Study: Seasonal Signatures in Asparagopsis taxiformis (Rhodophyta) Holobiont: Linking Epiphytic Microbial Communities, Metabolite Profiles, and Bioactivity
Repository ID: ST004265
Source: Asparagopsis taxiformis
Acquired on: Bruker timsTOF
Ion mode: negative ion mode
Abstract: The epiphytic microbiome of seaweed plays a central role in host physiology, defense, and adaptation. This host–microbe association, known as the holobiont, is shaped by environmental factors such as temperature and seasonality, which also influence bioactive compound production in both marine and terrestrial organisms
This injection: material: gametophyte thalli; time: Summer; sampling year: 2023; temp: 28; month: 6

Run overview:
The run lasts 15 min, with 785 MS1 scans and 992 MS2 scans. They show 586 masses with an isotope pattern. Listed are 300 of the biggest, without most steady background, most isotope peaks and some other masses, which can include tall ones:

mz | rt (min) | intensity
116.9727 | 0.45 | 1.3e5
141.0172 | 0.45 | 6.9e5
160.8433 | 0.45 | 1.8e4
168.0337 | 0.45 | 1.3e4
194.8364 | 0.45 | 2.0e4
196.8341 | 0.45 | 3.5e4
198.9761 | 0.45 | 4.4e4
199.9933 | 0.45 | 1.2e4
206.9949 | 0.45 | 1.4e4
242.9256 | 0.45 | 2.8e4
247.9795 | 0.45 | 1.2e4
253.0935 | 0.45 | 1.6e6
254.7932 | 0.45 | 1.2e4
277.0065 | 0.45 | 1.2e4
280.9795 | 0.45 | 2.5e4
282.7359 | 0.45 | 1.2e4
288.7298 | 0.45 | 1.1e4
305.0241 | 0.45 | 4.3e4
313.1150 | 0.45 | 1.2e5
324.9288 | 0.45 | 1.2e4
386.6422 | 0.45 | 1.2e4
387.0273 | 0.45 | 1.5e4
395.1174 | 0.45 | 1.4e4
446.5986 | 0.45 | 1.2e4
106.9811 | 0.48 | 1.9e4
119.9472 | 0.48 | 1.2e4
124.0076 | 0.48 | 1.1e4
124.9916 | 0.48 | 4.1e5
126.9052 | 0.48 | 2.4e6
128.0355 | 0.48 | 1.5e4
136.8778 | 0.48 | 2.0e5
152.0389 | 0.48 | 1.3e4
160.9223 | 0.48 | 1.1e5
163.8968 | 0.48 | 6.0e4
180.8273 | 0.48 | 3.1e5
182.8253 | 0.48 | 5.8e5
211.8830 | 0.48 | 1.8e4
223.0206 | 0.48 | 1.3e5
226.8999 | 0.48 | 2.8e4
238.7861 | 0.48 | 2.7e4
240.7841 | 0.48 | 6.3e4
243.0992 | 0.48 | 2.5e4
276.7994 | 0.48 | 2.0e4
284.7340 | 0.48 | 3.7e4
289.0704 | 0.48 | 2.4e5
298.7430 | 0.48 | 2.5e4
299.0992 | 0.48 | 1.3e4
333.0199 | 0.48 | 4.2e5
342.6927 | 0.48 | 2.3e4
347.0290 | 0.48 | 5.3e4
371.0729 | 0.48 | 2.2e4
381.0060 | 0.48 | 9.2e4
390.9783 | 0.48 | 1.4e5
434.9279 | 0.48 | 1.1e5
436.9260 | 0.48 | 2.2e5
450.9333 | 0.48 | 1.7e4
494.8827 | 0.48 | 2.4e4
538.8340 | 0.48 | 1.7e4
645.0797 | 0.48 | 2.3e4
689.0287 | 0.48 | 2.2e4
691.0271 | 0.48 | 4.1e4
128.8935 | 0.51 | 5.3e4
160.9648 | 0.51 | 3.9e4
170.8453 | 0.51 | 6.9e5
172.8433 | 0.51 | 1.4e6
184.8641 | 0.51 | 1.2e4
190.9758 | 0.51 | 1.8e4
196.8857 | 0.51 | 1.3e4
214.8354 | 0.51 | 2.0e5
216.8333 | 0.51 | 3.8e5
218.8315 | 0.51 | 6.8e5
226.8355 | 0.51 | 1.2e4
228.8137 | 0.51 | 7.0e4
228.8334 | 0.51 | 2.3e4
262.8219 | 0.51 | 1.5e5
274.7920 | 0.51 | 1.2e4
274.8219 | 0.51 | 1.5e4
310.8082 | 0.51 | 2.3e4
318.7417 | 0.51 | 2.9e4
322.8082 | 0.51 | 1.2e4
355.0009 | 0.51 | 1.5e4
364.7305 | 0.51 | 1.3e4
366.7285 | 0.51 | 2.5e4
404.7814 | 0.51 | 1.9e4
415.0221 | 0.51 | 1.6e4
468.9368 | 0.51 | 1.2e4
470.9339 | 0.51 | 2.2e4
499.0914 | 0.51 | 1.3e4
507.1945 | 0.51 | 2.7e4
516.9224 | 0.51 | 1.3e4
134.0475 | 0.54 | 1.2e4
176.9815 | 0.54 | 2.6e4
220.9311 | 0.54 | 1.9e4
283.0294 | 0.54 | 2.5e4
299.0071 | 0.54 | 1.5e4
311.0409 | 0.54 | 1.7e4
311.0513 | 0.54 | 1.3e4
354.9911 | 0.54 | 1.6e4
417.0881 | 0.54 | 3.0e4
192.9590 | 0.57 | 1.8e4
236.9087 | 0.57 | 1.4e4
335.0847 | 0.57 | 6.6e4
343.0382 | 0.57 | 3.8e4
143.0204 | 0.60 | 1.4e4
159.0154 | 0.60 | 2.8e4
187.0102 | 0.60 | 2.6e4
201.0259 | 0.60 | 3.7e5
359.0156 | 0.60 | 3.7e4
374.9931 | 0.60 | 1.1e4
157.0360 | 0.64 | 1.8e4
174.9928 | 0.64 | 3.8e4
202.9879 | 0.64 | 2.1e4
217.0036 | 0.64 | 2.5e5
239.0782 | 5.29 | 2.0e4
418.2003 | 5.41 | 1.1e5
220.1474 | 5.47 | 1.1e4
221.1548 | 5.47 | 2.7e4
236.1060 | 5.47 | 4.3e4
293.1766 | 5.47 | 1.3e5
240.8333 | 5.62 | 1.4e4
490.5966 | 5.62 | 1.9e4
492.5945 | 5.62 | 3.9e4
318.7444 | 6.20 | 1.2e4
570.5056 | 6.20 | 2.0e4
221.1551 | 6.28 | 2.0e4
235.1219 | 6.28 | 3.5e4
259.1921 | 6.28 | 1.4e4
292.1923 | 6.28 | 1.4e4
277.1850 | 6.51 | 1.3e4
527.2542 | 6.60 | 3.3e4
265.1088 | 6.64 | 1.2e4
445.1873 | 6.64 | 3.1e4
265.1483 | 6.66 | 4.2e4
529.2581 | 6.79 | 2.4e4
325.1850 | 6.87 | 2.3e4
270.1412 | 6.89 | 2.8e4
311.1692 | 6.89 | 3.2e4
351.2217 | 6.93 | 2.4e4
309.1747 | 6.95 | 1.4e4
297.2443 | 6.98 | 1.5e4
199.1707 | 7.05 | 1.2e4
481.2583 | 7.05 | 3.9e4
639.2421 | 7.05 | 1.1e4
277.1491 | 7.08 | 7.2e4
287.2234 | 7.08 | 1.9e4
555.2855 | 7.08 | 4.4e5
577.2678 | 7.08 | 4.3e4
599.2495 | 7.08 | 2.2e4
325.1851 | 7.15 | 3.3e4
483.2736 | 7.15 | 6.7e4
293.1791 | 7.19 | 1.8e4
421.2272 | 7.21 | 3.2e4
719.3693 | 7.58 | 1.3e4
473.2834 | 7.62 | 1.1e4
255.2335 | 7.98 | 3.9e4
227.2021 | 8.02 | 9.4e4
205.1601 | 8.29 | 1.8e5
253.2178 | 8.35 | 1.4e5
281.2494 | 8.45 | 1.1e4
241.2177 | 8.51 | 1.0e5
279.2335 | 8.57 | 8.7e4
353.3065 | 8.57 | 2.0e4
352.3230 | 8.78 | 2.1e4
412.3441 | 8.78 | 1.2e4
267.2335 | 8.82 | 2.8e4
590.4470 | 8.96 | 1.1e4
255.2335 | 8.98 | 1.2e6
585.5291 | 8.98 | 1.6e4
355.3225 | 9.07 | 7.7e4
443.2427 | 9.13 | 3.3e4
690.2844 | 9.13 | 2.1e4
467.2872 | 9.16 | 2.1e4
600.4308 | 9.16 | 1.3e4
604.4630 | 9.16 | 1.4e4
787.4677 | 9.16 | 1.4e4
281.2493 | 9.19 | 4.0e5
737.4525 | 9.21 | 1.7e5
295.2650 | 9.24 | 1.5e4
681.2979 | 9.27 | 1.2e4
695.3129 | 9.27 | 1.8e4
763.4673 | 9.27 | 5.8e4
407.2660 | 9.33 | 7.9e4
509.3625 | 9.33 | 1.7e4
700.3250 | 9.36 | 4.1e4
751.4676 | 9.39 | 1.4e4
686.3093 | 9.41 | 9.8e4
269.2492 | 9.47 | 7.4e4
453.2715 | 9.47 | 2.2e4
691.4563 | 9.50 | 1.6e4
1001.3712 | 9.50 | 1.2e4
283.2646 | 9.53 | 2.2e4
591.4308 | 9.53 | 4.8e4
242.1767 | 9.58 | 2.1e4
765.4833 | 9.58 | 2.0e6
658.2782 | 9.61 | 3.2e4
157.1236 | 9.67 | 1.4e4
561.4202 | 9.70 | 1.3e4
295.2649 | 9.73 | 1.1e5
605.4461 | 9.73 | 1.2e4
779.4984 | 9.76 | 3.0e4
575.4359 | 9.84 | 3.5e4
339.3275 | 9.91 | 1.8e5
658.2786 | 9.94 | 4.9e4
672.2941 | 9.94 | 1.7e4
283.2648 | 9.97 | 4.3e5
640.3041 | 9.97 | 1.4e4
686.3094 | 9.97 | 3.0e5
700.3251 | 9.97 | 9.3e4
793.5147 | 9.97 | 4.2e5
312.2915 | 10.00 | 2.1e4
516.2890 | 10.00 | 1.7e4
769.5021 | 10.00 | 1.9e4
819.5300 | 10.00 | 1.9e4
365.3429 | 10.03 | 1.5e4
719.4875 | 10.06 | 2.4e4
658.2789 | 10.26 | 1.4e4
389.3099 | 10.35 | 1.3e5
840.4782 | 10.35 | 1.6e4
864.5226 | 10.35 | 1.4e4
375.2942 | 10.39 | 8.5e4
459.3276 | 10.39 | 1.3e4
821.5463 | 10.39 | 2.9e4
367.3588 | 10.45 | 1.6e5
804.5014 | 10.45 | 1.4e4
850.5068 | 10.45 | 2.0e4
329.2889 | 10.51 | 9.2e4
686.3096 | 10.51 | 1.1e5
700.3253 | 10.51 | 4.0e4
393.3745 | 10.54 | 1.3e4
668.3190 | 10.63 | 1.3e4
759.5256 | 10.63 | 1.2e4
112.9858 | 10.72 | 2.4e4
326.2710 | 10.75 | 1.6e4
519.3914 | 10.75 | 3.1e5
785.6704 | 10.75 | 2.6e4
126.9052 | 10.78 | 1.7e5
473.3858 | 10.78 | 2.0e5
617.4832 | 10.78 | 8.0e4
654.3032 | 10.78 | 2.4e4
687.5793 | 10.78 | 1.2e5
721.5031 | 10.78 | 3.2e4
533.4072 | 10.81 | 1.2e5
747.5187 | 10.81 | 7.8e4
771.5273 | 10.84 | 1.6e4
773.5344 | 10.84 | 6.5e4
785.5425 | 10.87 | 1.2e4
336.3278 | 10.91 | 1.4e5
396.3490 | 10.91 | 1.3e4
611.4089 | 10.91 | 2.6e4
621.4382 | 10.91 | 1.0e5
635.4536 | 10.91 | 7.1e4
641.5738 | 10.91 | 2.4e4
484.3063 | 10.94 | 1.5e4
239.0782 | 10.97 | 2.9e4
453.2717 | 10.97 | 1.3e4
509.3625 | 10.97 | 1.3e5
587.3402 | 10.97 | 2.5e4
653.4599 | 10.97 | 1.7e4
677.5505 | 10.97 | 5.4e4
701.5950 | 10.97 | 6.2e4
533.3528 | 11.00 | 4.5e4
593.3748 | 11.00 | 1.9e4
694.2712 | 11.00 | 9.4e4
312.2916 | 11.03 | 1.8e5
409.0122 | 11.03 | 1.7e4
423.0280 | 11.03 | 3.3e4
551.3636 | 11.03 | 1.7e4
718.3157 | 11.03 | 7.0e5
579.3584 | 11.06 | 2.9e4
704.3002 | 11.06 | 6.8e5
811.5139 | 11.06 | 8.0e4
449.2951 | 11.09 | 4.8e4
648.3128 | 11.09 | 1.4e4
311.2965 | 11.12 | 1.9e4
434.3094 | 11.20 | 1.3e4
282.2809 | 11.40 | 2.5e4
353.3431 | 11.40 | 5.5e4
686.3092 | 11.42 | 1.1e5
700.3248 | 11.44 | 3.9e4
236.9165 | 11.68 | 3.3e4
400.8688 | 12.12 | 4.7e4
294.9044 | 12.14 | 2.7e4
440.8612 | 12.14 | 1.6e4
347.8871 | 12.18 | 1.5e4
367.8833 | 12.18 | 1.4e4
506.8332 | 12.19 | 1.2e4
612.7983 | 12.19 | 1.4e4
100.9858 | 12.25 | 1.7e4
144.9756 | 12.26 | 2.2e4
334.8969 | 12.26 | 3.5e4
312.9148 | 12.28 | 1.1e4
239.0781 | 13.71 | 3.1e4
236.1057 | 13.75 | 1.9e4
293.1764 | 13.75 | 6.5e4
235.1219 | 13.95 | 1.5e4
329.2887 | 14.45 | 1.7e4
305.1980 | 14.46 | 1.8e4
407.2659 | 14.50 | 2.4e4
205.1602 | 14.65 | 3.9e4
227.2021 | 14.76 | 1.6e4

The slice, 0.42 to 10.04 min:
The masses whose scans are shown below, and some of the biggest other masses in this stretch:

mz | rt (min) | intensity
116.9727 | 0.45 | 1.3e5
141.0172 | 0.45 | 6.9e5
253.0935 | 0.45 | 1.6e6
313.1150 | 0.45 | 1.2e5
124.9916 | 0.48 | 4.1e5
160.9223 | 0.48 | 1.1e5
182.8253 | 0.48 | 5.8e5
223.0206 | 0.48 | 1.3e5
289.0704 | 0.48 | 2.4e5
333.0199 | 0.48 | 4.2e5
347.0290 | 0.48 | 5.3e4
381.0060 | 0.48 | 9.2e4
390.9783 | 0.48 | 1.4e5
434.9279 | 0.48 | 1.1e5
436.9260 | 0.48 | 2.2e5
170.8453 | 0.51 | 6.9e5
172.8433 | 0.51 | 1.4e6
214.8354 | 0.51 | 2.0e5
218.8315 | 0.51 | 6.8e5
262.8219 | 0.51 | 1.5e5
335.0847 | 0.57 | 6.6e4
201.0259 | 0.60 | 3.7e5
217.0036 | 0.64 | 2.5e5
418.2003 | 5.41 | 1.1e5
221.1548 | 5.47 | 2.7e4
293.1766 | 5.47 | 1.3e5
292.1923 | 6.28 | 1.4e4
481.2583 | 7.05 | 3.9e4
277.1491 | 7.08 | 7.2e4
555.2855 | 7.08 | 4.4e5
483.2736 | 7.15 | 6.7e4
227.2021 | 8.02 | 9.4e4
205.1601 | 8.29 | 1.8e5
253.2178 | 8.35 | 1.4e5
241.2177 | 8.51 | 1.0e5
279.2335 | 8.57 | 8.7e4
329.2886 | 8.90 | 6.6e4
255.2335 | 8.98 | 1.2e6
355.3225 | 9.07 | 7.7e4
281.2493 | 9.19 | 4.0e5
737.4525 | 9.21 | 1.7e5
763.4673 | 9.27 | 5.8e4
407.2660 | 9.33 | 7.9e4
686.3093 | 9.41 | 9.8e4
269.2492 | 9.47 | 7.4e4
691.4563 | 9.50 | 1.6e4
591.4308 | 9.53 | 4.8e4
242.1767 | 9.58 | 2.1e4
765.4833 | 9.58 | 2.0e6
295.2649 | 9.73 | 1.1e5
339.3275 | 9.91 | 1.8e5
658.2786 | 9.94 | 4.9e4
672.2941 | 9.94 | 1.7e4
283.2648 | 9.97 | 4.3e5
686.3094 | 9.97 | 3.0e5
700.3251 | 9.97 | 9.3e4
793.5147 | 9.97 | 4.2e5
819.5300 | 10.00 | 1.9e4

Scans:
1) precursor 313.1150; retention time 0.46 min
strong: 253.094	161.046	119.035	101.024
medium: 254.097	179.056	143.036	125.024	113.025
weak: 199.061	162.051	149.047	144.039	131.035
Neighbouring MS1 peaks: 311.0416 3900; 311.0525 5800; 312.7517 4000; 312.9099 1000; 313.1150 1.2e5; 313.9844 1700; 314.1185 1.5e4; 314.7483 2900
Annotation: Ion C11H21O10-, likely [M+CH3COO]- of C9H18O8; structure open. (p = 0.97).
Peak assignments:
- 101.024 = C4H5O3-
- 113.025 = C5H5O3-
- 119.035 = C4H7O4- loss of C7H14O6
- 125.024 = C6H5O3-
- 143.036 = C6H7O4-
- 161.046 = C6H9O5- loss of C5H12O5
- 179.056 = C6H11O6- loss of C5H10O4
- 253.094 = C9H17O8- loss of C2H4O2
Structure candidates for C9H18O8 [M+CH3COO]-, most likely first:
- 3-(2,3-dihydroxypropoxy)-6-(hydroxymethyl)oxane-2,4,5-triol, OCC(O)COC1C(O)OC(CO)C(O)C1O (0.19)
- OCC(O)COC1OC(CO)C(O)C(O)C1O (0.12)
- 2-(alpha-galactosyl)glycerol, OCC(CO)OC1OC(CO)C(O)C(O)C1O (0.09)
- 6-(2,3-dihydroxypropoxymethyl)oxane-2,3,4,5-tetrol, OCC(O)COCC1OC(O)C(O)C(O)C1O (0.03)
- other (0.57)

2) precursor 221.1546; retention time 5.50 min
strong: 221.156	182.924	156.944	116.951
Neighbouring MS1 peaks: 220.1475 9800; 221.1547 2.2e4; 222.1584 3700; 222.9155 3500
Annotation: Ion formula C14H21O2-; adduct and structure open. A better scan would help confirm this. Some main peaks are unassigned, so the spectrum may be mixed.

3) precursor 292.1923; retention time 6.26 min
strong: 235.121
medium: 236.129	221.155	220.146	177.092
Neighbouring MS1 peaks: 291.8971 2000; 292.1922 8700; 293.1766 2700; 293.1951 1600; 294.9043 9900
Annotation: Ion C17H26NO3-, likely [M-H]- of C17H27NO3; structure open. (p = 0.98).
Peak assignments:
- 177.092 = C11H13O2- loss of C6H13NO
- 220.146 = C14H20O2-•
- 221.155 = C14H21O2- loss of C3H5NO
- 235.121 = C13H17NO3-•
- 236.129 = C13H18NO3- loss of C4H8

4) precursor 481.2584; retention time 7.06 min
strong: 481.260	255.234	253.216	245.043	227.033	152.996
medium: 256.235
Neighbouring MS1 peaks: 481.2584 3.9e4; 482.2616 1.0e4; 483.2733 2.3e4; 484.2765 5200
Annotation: [M-H]- of LPG 16:1, C22H43O9P (rule-based lipid annotation).
Peak assignments:
- 152.996 = C3H6O5P-
- 227.033 = C6H12O7P-
- 245.043 = C6H14O8P-
- 255.234 = C16H31O2-
- 481.260 = precursor

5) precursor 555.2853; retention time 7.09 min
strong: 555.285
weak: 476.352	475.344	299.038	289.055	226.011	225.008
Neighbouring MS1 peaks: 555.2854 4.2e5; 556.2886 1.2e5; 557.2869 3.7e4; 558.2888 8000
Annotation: Ion C25H47O11S-, likely [M-H]- of C25H48O11S; structure open. (p = 0.92).
Peak assignments:
- 225.008 = C6H9O7S-
- 289.055 = C15H13O4S-
- 555.285 = precursor

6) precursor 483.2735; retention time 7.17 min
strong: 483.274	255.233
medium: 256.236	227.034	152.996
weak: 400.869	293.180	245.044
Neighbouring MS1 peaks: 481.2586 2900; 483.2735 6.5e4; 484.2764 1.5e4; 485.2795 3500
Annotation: LPG 16:0, C22H45O9P, [M-H]-; lysophosphatidylglycerol by its class-specific fragments.
Peak assignments:
- 152.996 = C3H6O5P-
- 245.044 = C6H14O8P-
- 255.233 = C16H31O2-
- 483.274 = precursor

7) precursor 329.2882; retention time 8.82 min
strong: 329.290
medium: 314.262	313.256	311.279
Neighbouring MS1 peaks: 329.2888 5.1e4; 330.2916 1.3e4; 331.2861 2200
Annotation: Ion formula probably C20H41OS-. A better scan would help confirm this.

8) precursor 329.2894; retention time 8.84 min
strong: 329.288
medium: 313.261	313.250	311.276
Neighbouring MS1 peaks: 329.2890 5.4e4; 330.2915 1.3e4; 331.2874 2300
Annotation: Ion formula probably C20H41OS-. A better scan would help confirm this.

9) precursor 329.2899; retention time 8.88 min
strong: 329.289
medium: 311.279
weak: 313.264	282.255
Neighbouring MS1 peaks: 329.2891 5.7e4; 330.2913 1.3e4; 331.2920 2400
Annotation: Ion formula probably C20H41OS-. A better scan would help confirm this.

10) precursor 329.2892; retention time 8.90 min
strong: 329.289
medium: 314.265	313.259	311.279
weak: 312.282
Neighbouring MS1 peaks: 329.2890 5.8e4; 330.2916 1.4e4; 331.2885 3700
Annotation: Ion formula probably C20H41OS-. A better scan would help confirm this. (p = 0.79).
Peak assignments:
- 311.279 = C20H39S- loss of H2O
- 329.289 = precursor

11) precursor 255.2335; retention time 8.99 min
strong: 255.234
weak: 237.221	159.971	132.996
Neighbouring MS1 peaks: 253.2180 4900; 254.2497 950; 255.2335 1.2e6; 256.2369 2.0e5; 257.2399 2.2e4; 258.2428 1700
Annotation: Ion formula C16H31O2-; adduct and structure open. A better scan would help confirm this.

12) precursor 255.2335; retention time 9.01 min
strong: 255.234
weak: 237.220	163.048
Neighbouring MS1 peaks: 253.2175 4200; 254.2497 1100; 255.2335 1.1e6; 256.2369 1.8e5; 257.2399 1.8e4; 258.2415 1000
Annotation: Ion formula C16H31O2-; adduct and structure open. A better scan would help confirm this.

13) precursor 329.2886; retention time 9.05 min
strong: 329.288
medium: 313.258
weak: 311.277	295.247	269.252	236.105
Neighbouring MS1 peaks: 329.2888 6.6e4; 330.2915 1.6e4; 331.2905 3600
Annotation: Ion formula probably C20H41OS-. A better scan would help confirm this. (p = 0.70).
Peak assignments:
- 295.247 = C19H35S-
- 311.277 = C20H39S- loss of H2O
- 313.258 = C19H37OS- loss of CH4
- 329.288 = precursor

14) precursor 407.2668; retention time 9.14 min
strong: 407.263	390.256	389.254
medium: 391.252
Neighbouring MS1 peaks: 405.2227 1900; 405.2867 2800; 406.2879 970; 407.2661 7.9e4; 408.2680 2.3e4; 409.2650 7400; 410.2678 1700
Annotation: Ion formula C20H39O8-; adduct and structure open. A better scan would help confirm this. (p = 0.91).
Peak assignments:
- 389.254 = C20H37O7- loss of H2O
- 407.263 = precursor

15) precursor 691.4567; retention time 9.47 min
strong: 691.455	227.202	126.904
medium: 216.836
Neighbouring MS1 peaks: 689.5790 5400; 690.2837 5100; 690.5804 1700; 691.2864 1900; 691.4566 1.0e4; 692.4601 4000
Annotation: Ion C36H68O10P-, likely [M-H]- of C36H69O10P; structure open.

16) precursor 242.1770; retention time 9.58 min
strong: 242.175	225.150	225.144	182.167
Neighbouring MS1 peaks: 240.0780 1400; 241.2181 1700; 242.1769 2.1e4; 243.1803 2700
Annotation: Ion C13H24NO3-, likely [M-H]- of C13H25NO3; structure open. (p = 0.93). Class: Fatty Acyls. A better scan would help confirm this.
Peak assignments:
- 225.150 = C13H21O3- loss of NH3
- 242.175 = precursor
Structure candidates for C13H25NO3 [M-H]-, most likely first:
- 13-amino-13-oxotridecanoic acid, NC(=O)CCCCCCCCCCCC(=O)O (in silico) (0.13)
- 2-amino-4-oxotridecanoic acid, CCCCCCCCCC(=O)CC(N)C(=O)O (0.03)
- other (0.84)

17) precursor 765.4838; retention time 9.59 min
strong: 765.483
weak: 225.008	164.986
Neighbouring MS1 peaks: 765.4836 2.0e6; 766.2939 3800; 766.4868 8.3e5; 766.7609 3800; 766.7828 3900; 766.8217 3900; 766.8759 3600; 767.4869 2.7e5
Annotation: Ion formula probably C39H73O12S-. (p = 0.72).
Peak assignments:
- 164.986 = C4H5O5S-
- 225.008 = C6H9O7S-
- 765.483 = precursor

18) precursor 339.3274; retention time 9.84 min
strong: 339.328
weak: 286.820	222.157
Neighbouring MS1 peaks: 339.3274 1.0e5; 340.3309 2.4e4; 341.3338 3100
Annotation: Ion formula C22H43O2-; adduct and structure open. A better scan would help confirm this.

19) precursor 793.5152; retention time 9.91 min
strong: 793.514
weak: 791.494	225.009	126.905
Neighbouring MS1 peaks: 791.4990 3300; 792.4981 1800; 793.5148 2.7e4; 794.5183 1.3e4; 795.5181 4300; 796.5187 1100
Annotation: Ion formula probably C41H77O12S-. A better scan would help confirm this.

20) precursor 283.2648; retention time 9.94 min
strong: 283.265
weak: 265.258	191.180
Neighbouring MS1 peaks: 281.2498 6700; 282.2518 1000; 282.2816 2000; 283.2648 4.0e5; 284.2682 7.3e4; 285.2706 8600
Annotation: Ion formula C18H35O2-; adduct and structure open. A better scan would help confirm this.

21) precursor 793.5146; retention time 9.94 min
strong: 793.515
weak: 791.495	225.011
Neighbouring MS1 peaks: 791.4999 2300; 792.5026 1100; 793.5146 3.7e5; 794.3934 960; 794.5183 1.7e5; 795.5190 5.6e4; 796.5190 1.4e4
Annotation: Ion formula C41H77O12S-; adduct and structure open. A better scan would help confirm this.

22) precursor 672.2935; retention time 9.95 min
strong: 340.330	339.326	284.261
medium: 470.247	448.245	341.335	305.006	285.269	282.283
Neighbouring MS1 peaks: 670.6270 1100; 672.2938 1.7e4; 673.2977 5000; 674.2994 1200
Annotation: Formula candidates: C28H52NO13P2- 0.61; C35H47NO10P- 0.11. The first would be C28H53NO13P2 as [M-H]-. Assuming C28H52NO13P2-: assigned product ions: 470.247 C27H37NO4P-, 448.245 C21H39NO7P-, 339.326 C22H43O2-, 284.261 C17H34NO2-.

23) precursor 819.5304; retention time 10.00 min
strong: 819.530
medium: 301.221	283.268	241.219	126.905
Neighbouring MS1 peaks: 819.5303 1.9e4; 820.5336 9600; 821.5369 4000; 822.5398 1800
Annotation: [M-H]- of C43H80O12S; a weak lead is CCCCCCC=CCC=CCCCCCCCCOCC(COC1OC(CO)C(O)C(OS(=O)(=O)O)C1O)OC(=O)CCCCCCCCCCCCCC or something close to it.

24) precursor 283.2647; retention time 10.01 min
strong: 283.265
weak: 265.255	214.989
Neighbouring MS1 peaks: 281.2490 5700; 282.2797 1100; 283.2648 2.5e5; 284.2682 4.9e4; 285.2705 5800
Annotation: Ion formula C18H35O2-; adduct and structure open. A better scan would help confirm this.

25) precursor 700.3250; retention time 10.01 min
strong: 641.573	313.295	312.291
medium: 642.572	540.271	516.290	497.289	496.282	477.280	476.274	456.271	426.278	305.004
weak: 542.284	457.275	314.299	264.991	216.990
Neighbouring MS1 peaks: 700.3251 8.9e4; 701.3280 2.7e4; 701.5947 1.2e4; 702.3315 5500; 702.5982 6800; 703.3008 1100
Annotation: Unassigned.

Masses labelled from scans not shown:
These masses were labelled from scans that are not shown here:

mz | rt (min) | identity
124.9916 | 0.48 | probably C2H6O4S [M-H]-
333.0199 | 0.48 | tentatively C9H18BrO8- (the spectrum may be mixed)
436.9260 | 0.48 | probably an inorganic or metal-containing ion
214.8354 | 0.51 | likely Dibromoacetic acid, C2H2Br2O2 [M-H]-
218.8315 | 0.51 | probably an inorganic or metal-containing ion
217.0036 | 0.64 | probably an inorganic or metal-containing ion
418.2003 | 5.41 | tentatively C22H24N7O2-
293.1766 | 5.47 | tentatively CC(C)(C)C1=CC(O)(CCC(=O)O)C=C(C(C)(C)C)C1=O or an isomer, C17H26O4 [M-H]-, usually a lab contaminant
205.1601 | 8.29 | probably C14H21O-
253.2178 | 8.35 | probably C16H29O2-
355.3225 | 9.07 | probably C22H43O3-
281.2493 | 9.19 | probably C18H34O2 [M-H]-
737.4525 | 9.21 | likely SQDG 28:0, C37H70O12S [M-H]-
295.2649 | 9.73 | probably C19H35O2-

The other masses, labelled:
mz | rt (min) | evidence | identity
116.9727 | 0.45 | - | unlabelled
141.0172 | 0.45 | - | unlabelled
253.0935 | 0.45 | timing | probably [M-H]- of the molecule that gives 313.1150 (C9H18O8)
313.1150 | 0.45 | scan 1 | probably C9H18O8 [M+CH3COO]-
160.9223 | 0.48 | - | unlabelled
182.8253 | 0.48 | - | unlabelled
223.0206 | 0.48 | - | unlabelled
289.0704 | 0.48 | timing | probably [M+Cl]- of the molecule that gives 313.1150 (C9H18O8)
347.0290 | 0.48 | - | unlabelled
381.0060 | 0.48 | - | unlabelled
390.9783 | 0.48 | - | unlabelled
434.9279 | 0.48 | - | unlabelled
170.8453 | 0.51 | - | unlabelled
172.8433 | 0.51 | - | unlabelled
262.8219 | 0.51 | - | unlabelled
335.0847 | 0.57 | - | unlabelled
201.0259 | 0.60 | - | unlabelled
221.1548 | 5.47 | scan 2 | probably C14H21O2- (the spectrum may be mixed)
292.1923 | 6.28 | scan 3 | probably C17H27NO3 [M-H]-
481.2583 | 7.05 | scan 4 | LPG 16:1, C22H43O9P [M-H]-
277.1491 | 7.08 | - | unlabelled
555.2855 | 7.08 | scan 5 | probably C25H48O11S [M-H]-
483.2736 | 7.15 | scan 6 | LPG 16:0, C22H45O9P [M-H]-
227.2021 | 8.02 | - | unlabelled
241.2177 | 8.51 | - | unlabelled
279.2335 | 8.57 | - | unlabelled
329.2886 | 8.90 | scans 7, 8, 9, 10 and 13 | tentatively C20H41OS-
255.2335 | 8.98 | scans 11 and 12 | probably C16H31O2-
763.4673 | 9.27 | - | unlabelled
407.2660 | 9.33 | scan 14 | probably C20H39O8-
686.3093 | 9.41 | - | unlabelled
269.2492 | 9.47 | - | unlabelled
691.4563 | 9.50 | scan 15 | probably C36H69O10P [M-H]-
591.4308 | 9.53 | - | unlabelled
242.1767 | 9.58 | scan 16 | probably C13H25NO3 [M-H]-
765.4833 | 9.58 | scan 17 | tentatively C39H73O12S-
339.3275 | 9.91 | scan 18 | probably C22H43O2-
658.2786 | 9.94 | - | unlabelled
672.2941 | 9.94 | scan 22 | unlabelled
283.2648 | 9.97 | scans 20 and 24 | probably C18H35O2-
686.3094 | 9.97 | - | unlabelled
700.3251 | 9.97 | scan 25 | unlabelled
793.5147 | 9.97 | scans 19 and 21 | tentatively C41H77O12S-
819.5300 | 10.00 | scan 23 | tentatively CCCCCCC=CCC=CCCCCCCCCOCC(COC1OC(CO)C(O)C(OS(=O)(=O)O)C1O)OC(=O)CCCCCCCCCCCCCC or an isomer, C43H80O12S [M-H]-

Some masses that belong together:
- At 0.45 min, 3 masses probably come from one molecule, C9H18O8: 313.1150 [M+CH3COO]-, 253.0935 [M-H]- and 289.0704 [M+Cl]-.